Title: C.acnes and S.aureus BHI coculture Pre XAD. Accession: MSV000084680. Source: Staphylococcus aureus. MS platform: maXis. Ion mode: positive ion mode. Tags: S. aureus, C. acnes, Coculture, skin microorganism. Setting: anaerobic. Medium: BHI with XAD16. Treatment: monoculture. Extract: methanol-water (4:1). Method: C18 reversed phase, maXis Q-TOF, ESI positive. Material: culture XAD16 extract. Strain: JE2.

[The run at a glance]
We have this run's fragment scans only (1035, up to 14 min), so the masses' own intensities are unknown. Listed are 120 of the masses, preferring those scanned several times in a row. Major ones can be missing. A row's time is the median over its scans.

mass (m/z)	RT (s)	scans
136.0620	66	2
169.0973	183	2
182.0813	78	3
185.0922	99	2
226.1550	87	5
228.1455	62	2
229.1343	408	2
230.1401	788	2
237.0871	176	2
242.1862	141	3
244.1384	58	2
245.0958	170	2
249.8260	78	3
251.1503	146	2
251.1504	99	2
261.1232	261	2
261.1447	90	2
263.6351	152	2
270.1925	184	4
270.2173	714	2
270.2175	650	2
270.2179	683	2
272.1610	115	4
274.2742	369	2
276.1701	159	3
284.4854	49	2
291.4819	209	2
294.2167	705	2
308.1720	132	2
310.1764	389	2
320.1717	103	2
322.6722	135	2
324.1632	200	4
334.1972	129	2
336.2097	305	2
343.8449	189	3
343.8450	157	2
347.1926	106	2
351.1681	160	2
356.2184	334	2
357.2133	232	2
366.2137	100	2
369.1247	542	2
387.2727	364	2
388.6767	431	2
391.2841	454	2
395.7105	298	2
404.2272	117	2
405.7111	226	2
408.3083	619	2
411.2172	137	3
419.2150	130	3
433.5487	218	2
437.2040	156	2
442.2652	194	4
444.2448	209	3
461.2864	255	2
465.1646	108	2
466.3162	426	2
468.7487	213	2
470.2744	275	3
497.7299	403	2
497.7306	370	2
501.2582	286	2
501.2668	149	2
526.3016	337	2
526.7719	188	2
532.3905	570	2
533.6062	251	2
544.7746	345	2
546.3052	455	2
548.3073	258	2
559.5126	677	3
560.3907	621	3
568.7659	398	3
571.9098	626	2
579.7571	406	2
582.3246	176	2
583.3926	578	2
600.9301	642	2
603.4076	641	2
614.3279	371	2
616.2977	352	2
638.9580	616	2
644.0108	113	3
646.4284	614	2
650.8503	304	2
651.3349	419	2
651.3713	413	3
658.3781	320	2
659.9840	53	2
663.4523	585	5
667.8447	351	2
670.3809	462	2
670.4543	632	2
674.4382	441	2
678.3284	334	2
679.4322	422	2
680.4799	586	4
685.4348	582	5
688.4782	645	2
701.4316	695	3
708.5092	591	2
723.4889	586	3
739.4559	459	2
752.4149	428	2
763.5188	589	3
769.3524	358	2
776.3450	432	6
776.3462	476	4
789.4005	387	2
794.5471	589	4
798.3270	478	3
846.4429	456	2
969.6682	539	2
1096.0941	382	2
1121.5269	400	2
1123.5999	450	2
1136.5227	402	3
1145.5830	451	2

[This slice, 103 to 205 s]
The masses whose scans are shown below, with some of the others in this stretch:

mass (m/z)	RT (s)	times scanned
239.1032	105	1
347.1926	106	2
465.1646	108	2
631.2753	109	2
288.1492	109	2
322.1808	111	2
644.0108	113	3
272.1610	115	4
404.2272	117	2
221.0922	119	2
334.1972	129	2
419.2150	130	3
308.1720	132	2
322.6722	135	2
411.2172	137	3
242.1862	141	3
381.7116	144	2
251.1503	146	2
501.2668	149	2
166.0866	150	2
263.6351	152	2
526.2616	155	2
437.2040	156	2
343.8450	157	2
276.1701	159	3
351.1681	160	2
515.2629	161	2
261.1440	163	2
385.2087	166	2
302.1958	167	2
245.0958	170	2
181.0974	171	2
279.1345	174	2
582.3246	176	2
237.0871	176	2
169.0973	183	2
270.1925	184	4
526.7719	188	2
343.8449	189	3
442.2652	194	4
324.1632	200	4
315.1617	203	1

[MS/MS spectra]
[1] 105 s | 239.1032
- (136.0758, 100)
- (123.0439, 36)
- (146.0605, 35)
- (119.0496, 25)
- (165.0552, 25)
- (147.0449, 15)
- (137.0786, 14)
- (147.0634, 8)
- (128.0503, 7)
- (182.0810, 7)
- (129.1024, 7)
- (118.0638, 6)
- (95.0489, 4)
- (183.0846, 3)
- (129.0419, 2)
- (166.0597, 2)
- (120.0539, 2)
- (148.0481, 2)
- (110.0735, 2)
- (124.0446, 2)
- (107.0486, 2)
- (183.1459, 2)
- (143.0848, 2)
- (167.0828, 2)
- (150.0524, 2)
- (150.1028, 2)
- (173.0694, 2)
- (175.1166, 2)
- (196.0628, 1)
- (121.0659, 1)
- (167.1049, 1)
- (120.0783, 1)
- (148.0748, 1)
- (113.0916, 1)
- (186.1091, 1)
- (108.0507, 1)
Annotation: Formula C11H14N2O4, ion [M+H]+. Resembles Gly-Tyr (NCC(=O)NC(Cc1ccc(O)cc1)C(=O)O) but not peak for peak; possibly an isomer. Class: Organic acids and derivatives > Carboxylic acids and derivatives.
Peak formulas, by exact mass:
95.0489 C6H7O+
107.0486 C7H7O+
119.0496 C8H7O+
123.0439 C7H7O2+
136.0758 C8H10NO+
147.0449 C9H7O2+ (loss of C2H8N2O2)
165.0552 C9H9O3+ (loss of C2H6N2O)
182.0810 C9H12NO3+ (loss of C2H3NO)

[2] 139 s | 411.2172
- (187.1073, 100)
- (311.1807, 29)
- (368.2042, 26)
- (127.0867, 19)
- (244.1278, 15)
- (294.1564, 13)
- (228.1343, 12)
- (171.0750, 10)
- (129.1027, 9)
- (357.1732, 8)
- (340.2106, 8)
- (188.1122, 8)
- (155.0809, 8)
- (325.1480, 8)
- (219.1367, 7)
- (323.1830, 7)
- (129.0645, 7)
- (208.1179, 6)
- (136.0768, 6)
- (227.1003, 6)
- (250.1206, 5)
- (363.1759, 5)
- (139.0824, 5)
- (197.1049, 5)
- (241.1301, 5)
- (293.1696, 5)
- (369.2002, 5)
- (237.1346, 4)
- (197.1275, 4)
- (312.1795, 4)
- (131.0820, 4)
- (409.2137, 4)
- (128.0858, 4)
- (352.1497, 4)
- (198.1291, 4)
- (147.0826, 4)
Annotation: Small ions: 136.0768 C8H10NO+, 129.1027 C6H13N2O+. No formula scored well. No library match.

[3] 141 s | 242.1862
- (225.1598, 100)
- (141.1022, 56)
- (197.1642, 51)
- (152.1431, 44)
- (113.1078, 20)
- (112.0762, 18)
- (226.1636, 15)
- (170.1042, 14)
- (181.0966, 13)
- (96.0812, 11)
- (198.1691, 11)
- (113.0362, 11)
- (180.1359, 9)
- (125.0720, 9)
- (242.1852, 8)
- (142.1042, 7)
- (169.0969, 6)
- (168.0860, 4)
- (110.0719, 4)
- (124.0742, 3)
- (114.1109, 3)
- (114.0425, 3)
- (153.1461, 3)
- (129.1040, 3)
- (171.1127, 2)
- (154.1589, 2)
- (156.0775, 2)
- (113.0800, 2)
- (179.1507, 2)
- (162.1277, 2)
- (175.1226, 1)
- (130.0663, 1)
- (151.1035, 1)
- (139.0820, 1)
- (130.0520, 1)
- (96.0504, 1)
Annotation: Likely formula C12H23N3O2 ([M+H]+, ion C12H24N3O2+). (p = 0.85).
Peak formulas, by exact mass:
96.0812 C6H10N+
112.0762 C6H10NO+
113.1078 C6H13N2+
125.0720 C6H9N2O+
141.1022 C7H13N2O+
152.1431 C10H18N+ (loss of C2H6N2O2)
169.0969 C8H13N2O2+ (loss of C4H11N)
225.1598 C12H21N2O2+ (loss of NH3)
242.1852 C12H24N3O2+ precursor
Candidates for C12H23N3O2 [M+H]+, with the chance of each:
3-(4-aminobutyl)-6-(2-methylpropyl)piperazine-2,5-dione, CC(C)CC1NC(=O)C(CCCCN)NC1=O, p=0.25
3-(4-aminobutyl)-6-[(2S)-butan-2-yl]piperazine-2,5-dione, CCC(C)C1NC(=O)C(CCCCN)NC1=O (in silico), p=0.06
other, p=0.69

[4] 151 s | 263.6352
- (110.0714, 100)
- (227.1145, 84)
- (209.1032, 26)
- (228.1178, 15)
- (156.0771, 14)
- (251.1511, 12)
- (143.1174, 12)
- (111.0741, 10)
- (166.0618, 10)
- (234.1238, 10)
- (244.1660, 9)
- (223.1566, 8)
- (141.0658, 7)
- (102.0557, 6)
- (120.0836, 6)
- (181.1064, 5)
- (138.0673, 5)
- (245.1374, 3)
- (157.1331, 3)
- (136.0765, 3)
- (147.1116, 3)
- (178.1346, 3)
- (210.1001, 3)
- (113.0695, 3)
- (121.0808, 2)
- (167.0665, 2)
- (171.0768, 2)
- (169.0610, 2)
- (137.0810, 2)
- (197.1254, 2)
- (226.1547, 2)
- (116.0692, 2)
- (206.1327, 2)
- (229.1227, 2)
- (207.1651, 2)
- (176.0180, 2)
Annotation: No formula scored well. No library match.

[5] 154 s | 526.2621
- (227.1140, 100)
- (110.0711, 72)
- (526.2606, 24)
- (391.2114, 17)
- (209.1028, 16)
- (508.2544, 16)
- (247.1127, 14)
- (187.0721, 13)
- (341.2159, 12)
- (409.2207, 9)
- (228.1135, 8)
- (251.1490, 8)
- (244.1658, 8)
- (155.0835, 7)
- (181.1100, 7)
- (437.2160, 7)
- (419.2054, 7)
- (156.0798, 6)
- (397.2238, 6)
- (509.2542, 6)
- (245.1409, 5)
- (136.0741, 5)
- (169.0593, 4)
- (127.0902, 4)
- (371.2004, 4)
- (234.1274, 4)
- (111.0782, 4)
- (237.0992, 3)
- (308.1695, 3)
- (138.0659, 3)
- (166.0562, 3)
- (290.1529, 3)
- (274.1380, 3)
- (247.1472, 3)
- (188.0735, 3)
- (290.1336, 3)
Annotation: [M+H]+ of C22H35N7O8; a weak lead is CC(C)CC(NC(=O)CNC(=O)C(N)CCC(=O)O)C(=O)NC(Cc1cnc[nH]1)C(=O)NC(C)C(=O)O or something close to it. (p = 0.52). Likely class: Polypeptides.
Peak formulas, by exact mass:
110.0711 C5H8N3+
228.1135 C13H14N3O+
244.1658 C11H22N3O3+
245.1409 C13H17N4O+
251.1490 C11H23O6+
341.2159 C11H29N6O6+
409.2207 C18H29N6O5+
419.2054 C19H27N6O5+
437.2160 C19H29N6O6+ (loss of C3H7NO2)
508.2544 C22H34N7O7+ (loss of H2O)
526.2606 C22H36N7O8+ precursor
Candidates for C22H35N7O8 [M+H]+, with the chance of each:
CC(C)CC(NC(=O)CNC(=O)C(N)CCC(=O)O)C(=O)NC(Cc1cnc[nH]1)C(=O)NC(C)C(=O)O, p=0.24
CCC(C)C(NC(=O)CNC(=O)C(N)CCC(=O)O)C(=O)NC(Cc1cnc[nH]1)C(=O)NC(C)C(=O)O (in silico), p=0.03
other, p=0.73

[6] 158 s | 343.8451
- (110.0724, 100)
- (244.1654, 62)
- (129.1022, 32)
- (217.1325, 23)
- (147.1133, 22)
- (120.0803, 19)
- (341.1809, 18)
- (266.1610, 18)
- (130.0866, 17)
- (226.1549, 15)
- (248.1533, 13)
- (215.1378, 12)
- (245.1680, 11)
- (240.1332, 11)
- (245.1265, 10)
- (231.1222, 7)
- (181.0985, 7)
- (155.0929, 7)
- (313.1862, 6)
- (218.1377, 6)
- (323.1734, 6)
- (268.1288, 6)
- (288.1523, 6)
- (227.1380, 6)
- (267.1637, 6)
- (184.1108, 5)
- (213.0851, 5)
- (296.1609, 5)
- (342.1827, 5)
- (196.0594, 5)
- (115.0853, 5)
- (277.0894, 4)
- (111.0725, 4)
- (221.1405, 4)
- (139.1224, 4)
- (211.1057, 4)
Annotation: Small ions: 130.0866 C6H12NO2+, 120.0803 C8H10N+. No formula scored well. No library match.

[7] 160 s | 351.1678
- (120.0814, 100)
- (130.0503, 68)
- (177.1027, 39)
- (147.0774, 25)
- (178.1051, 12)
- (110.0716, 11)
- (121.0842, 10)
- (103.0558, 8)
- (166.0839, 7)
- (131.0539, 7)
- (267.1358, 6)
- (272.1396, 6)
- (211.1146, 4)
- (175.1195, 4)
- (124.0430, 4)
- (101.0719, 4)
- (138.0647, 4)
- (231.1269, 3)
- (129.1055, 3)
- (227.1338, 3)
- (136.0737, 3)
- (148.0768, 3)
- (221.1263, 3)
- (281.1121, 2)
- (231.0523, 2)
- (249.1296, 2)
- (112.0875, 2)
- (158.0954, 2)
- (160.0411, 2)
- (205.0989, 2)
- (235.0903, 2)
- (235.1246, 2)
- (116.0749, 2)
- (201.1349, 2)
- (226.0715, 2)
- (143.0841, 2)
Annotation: [M+H]+ of C16H22N4O5; a weak lead is Gly-Phe-Gln, NCC(=O)NC(Cc1ccccc1)C(=O)NC(CCC(N)=O)C(=O)O or something close to it. (p = 0.68).
Peak formulas, by exact mass:
110.0716 C5H8N3+
120.0814 C8H10N+
130.0503 C5H8NO3+
147.0774 C5H11N2O3+
175.1195 C6H15N4O2+
177.1027 C10H13N2O+
267.1358 C13H19N2O4+ (loss of C3H4N2O)
272.1396 C15H18N3O2+ (loss of CH5NO3)

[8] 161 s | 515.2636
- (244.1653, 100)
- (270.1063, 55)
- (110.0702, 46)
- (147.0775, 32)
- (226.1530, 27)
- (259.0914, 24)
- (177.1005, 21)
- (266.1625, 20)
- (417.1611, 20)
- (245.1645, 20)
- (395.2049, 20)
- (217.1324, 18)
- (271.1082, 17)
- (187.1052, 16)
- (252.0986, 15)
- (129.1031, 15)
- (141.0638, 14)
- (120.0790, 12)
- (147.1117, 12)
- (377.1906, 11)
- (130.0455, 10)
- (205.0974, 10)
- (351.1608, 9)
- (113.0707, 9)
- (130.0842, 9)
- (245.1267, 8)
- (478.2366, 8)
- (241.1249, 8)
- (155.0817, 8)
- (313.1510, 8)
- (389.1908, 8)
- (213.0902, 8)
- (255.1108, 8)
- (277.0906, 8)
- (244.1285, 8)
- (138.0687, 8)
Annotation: Small ions: 129.1031 C6H13N2O+, 113.0707 C5H9N2O+. No formula scored well. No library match.

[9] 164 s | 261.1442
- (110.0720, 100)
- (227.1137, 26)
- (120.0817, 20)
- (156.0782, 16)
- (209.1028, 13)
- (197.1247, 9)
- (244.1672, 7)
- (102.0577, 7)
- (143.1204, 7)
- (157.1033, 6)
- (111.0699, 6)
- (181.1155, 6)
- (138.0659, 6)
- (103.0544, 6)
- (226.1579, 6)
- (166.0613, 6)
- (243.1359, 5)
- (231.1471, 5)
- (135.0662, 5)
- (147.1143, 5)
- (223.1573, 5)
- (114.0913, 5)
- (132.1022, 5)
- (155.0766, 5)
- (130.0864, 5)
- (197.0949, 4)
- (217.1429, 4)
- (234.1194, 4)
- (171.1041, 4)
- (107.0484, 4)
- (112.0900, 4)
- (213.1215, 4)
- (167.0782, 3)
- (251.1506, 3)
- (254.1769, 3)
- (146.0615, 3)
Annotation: Likely formula C11H20N2O5 ([M+H]+, ion C11H21N2O5+). (p = 0.78). Likely class: Carboxylic acids and derivatives. A better scan would help confirm this.
Peak formulas, by exact mass:
103.0544 C8H7+
114.0913 C6H12NO+
120.0817 C8H10N+
130.0864 C6H12NO2+
132.1022 C6H14NO2+
135.0662 C5H11O4+

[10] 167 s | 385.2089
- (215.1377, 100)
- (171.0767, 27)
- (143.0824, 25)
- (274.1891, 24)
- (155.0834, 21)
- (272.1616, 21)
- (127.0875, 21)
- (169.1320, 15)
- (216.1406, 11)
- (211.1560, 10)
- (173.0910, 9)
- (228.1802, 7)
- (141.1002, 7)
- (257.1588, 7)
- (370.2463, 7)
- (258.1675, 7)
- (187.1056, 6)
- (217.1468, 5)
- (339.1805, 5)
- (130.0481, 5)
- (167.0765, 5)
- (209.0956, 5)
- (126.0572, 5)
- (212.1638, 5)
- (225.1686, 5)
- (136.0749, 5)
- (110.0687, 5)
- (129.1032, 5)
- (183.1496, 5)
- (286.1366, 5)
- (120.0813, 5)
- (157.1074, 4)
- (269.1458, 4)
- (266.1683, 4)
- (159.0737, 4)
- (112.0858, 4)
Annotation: Ion formula probably C17H29N4O6+. A better scan would help confirm this.

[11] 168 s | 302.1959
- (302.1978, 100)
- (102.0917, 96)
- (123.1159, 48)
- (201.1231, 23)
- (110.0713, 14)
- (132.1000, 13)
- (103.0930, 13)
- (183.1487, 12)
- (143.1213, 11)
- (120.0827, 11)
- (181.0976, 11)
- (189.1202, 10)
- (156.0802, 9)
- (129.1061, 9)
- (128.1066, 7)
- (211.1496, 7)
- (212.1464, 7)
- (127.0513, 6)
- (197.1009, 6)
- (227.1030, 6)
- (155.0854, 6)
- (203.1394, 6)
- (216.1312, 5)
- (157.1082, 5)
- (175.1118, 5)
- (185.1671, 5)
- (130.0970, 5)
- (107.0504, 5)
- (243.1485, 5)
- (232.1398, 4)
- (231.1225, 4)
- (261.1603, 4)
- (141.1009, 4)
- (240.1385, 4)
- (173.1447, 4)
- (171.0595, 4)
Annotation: Ion formula probably C15H28NO5+. A better scan would help confirm this.

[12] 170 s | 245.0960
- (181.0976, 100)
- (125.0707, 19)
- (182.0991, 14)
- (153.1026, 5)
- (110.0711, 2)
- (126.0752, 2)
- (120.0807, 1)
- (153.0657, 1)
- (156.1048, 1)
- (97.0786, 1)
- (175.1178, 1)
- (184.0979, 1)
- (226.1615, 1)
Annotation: [M+H]+ of C10H16N2O3S; a weak lead is Cyclo(L-Pro-OMet), C[S+]([O-])CCC1NC(=O)C2CCCN2C1=O or something close to it. (p = 0.63). Likely class: Carboxylic acids and derivatives.
Peak formulas, by exact mass:
125.0707 C6H9N2O+
153.1026 C8H13N2O+ (loss of C2H4O2S)
181.0976 C9H13N2O2+ (loss of CH4OS)

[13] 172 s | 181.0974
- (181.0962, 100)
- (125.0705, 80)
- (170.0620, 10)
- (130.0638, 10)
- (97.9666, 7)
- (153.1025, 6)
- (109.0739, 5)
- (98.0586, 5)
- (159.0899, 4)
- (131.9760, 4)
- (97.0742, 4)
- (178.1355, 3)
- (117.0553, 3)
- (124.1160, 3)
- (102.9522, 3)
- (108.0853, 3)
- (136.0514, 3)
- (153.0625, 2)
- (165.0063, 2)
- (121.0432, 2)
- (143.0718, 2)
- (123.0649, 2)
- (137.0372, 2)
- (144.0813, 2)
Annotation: Composition C9H13N2O2+; not identified further. A better scan would help confirm this. (p = 0.96).
Peak formulas, by exact mass:
125.0705 C6H9N2O+ (loss of C3H4O)
153.1025 C8H13N2O+ (loss of CO)
181.0962 C9H13N2O2+ precursor

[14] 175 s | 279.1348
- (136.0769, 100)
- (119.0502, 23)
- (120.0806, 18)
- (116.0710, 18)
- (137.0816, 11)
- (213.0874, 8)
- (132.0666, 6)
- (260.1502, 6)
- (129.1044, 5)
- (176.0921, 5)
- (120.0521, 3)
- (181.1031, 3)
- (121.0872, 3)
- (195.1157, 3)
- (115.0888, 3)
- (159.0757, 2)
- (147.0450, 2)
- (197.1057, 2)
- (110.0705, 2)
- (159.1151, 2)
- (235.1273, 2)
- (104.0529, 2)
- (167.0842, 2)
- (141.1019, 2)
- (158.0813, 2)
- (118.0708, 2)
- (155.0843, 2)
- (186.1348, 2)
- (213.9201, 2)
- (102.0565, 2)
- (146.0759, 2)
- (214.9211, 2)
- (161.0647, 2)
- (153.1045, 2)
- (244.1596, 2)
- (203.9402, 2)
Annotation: Likely formula C14H18N2O4 ([M+H]+, ion C14H19N2O4+). (p = 0.88). Likely class: Carboxylic acids and derivatives. A better scan would help confirm this.
Peak formulas, by exact mass:
116.0710 C5H10NO2+
119.0502 C8H7O+
120.0806 C8H10N+
132.0666 C5H10NO3+
136.0769 C8H10NO+
176.0921 C7H14NO4+
213.0874 C9H13N2O4+ (loss of C5H6)

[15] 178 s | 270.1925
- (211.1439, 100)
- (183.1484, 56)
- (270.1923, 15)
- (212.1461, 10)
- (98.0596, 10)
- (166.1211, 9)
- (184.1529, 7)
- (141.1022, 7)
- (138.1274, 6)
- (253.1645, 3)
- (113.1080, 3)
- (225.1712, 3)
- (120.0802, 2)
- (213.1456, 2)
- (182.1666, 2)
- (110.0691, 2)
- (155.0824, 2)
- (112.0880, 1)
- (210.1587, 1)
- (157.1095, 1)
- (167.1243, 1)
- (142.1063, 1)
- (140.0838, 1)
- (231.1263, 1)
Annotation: [M+H]+ of C12H23N5O2; a weak lead is cyclo(L-Leu-Arg), CC(C)CC1NC(=O)C(CCCNC(=N)N)NC1=O or something close to it. (p = 0.51). Likely class: Carboxylic acids and derivatives.
Peak formulas, by exact mass:
98.0596 C5H8NO+
138.1274 C9H16N+
141.1022 C7H13N2O+
211.1439 C11H19N2O2+ (loss of CH5N3)
270.1923 C12H24N5O2+ precursor
Candidates for C12H23N5O2 [M+H]+, with the chance of each:
cyclo(L-Leu-Arg), CC(C)CC1NC(=O)C(CCCNC(=N)N)NC1=O, p=0.36
CCC(C)C1NC(=O)C(CCCNC(=N)N)NC1=O (in silico), p=0.08
other, p=0.56

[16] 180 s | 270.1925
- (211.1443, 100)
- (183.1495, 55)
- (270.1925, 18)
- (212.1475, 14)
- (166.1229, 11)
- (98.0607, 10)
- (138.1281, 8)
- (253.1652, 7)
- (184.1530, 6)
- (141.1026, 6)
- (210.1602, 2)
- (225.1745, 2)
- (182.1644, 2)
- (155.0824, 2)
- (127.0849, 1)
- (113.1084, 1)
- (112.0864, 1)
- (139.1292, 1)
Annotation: [M+H]+ of C12H23N5O2; a weak lead is cyclo(L-Leu-Arg), CC(C)CC1NC(=O)C(CCCNC(=N)N)NC1=O or something close to it. (p = 0.51). Likely class: Carboxylic acids and derivatives.
Peak formulas, by exact mass:
98.0607 C5H8NO+
138.1281 C9H16N+
141.1026 C7H13N2O+
166.1229 C10H16NO+
183.1495 C10H19N2O+ (loss of C2H5N3O)
211.1443 C11H19N2O2+ (loss of CH5N3)
253.1652 C12H21N4O2+ (loss of NH3)
270.1925 C12H24N5O2+ precursor
Candidates for C12H23N5O2 [M+H]+, with the chance of each:
cyclo(L-Leu-Arg), CC(C)CC1NC(=O)C(CCCNC(=N)N)NC1=O, p=0.36
CCC(C)C1NC(=O)C(CCCNC(=N)N)NC1=O (in silico), p=0.08
other, p=0.56

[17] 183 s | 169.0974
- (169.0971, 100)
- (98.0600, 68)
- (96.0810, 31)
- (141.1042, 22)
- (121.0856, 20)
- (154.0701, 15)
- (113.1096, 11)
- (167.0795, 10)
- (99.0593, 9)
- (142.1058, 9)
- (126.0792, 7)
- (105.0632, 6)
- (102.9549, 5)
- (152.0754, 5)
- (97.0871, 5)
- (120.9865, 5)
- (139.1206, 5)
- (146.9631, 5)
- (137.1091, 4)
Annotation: Likely formula C8H12N2O2 ([M+H]+, ion C8H13N2O2+). A better scan would help confirm this. (p = 0.90).
Peak formulas, by exact mass:
96.0810 C6H10N+ (loss of C2H3NO2)
98.0600 C5H8NO+ (loss of C3H5NO)
169.0971 C8H13N2O2+ precursor
Candidates for C8H12N2O2 [M+H]+, with the chance of each:
Cyclo(-Ala-Pro), CC1N=C(O)C2CCCN2C1=O, p=0.44
3-methyl-6-propan-2-ylidenepiperazine-2,5-dione, CC(C)=C1NC(=O)C(C)NC1=O, p=0.13
other, p=0.43

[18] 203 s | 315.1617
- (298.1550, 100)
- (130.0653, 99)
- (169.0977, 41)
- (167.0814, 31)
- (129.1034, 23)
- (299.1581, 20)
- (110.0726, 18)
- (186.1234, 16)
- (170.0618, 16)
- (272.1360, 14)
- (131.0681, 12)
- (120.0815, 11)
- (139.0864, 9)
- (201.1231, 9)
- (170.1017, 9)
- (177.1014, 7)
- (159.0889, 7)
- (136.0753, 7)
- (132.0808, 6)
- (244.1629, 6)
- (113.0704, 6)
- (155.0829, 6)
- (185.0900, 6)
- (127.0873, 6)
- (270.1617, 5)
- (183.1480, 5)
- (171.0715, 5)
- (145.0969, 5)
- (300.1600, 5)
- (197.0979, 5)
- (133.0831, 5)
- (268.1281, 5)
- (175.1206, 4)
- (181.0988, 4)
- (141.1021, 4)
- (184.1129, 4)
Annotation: Small ions: 132.0808 C9H10N+, 130.0653 C9H8N+, 120.0815 C8H10N+, 113.0704 C5H9N2O+. No formula scored well. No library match.

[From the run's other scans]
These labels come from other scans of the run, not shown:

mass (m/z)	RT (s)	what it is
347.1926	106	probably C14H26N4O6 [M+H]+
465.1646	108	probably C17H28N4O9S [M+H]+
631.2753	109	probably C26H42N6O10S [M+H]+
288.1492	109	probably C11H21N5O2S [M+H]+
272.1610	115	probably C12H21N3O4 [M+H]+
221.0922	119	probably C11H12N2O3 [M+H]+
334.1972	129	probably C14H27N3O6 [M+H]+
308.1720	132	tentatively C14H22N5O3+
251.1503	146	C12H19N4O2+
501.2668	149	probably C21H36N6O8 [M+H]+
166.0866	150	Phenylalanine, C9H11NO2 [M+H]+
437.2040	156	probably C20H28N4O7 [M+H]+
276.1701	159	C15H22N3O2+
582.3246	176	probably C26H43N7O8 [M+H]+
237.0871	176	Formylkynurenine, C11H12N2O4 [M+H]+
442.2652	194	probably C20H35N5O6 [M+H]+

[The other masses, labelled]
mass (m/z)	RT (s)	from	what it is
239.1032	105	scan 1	tentatively Gly-Tyr or an isomer, C11H14N2O4 [M+H]+
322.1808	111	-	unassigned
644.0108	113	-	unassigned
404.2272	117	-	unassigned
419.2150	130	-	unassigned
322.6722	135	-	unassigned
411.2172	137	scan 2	unassigned
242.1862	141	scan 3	probably C12H23N3O2 [M+H]+
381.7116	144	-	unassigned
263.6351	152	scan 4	unassigned
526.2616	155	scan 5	tentatively CC(C)CC(NC(=O)CNC(=O)C(N)CCC(=O)O)C(=O)NC(Cc1cnc[nH]1)C(=O)NC(C)C(=O)O or an isomer, C22H35N7O8 [M+H]+
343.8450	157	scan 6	unassigned
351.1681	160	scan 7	tentatively Gly-Phe-Gln or an isomer, C16H22N4O5 [M+H]+
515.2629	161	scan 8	unassigned
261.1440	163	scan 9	probably C11H20N2O5 [M+H]+
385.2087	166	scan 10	tentatively C17H29N4O6+
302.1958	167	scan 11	tentatively C15H28NO5+
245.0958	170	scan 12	tentatively Cyclo(L-Pro-OMet) or an isomer, C10H16N2O3S [M+H]+
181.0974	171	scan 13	probably C9H13N2O2+
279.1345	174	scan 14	probably C14H18N2O4 [M+H]+
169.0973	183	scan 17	probably C8H12N2O2 [M+H]+
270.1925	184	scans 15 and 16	tentatively cyclo(L-Leu-Arg) or an isomer, C12H23N5O2 [M+H]+
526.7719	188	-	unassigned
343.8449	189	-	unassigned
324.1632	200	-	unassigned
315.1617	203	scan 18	unassigned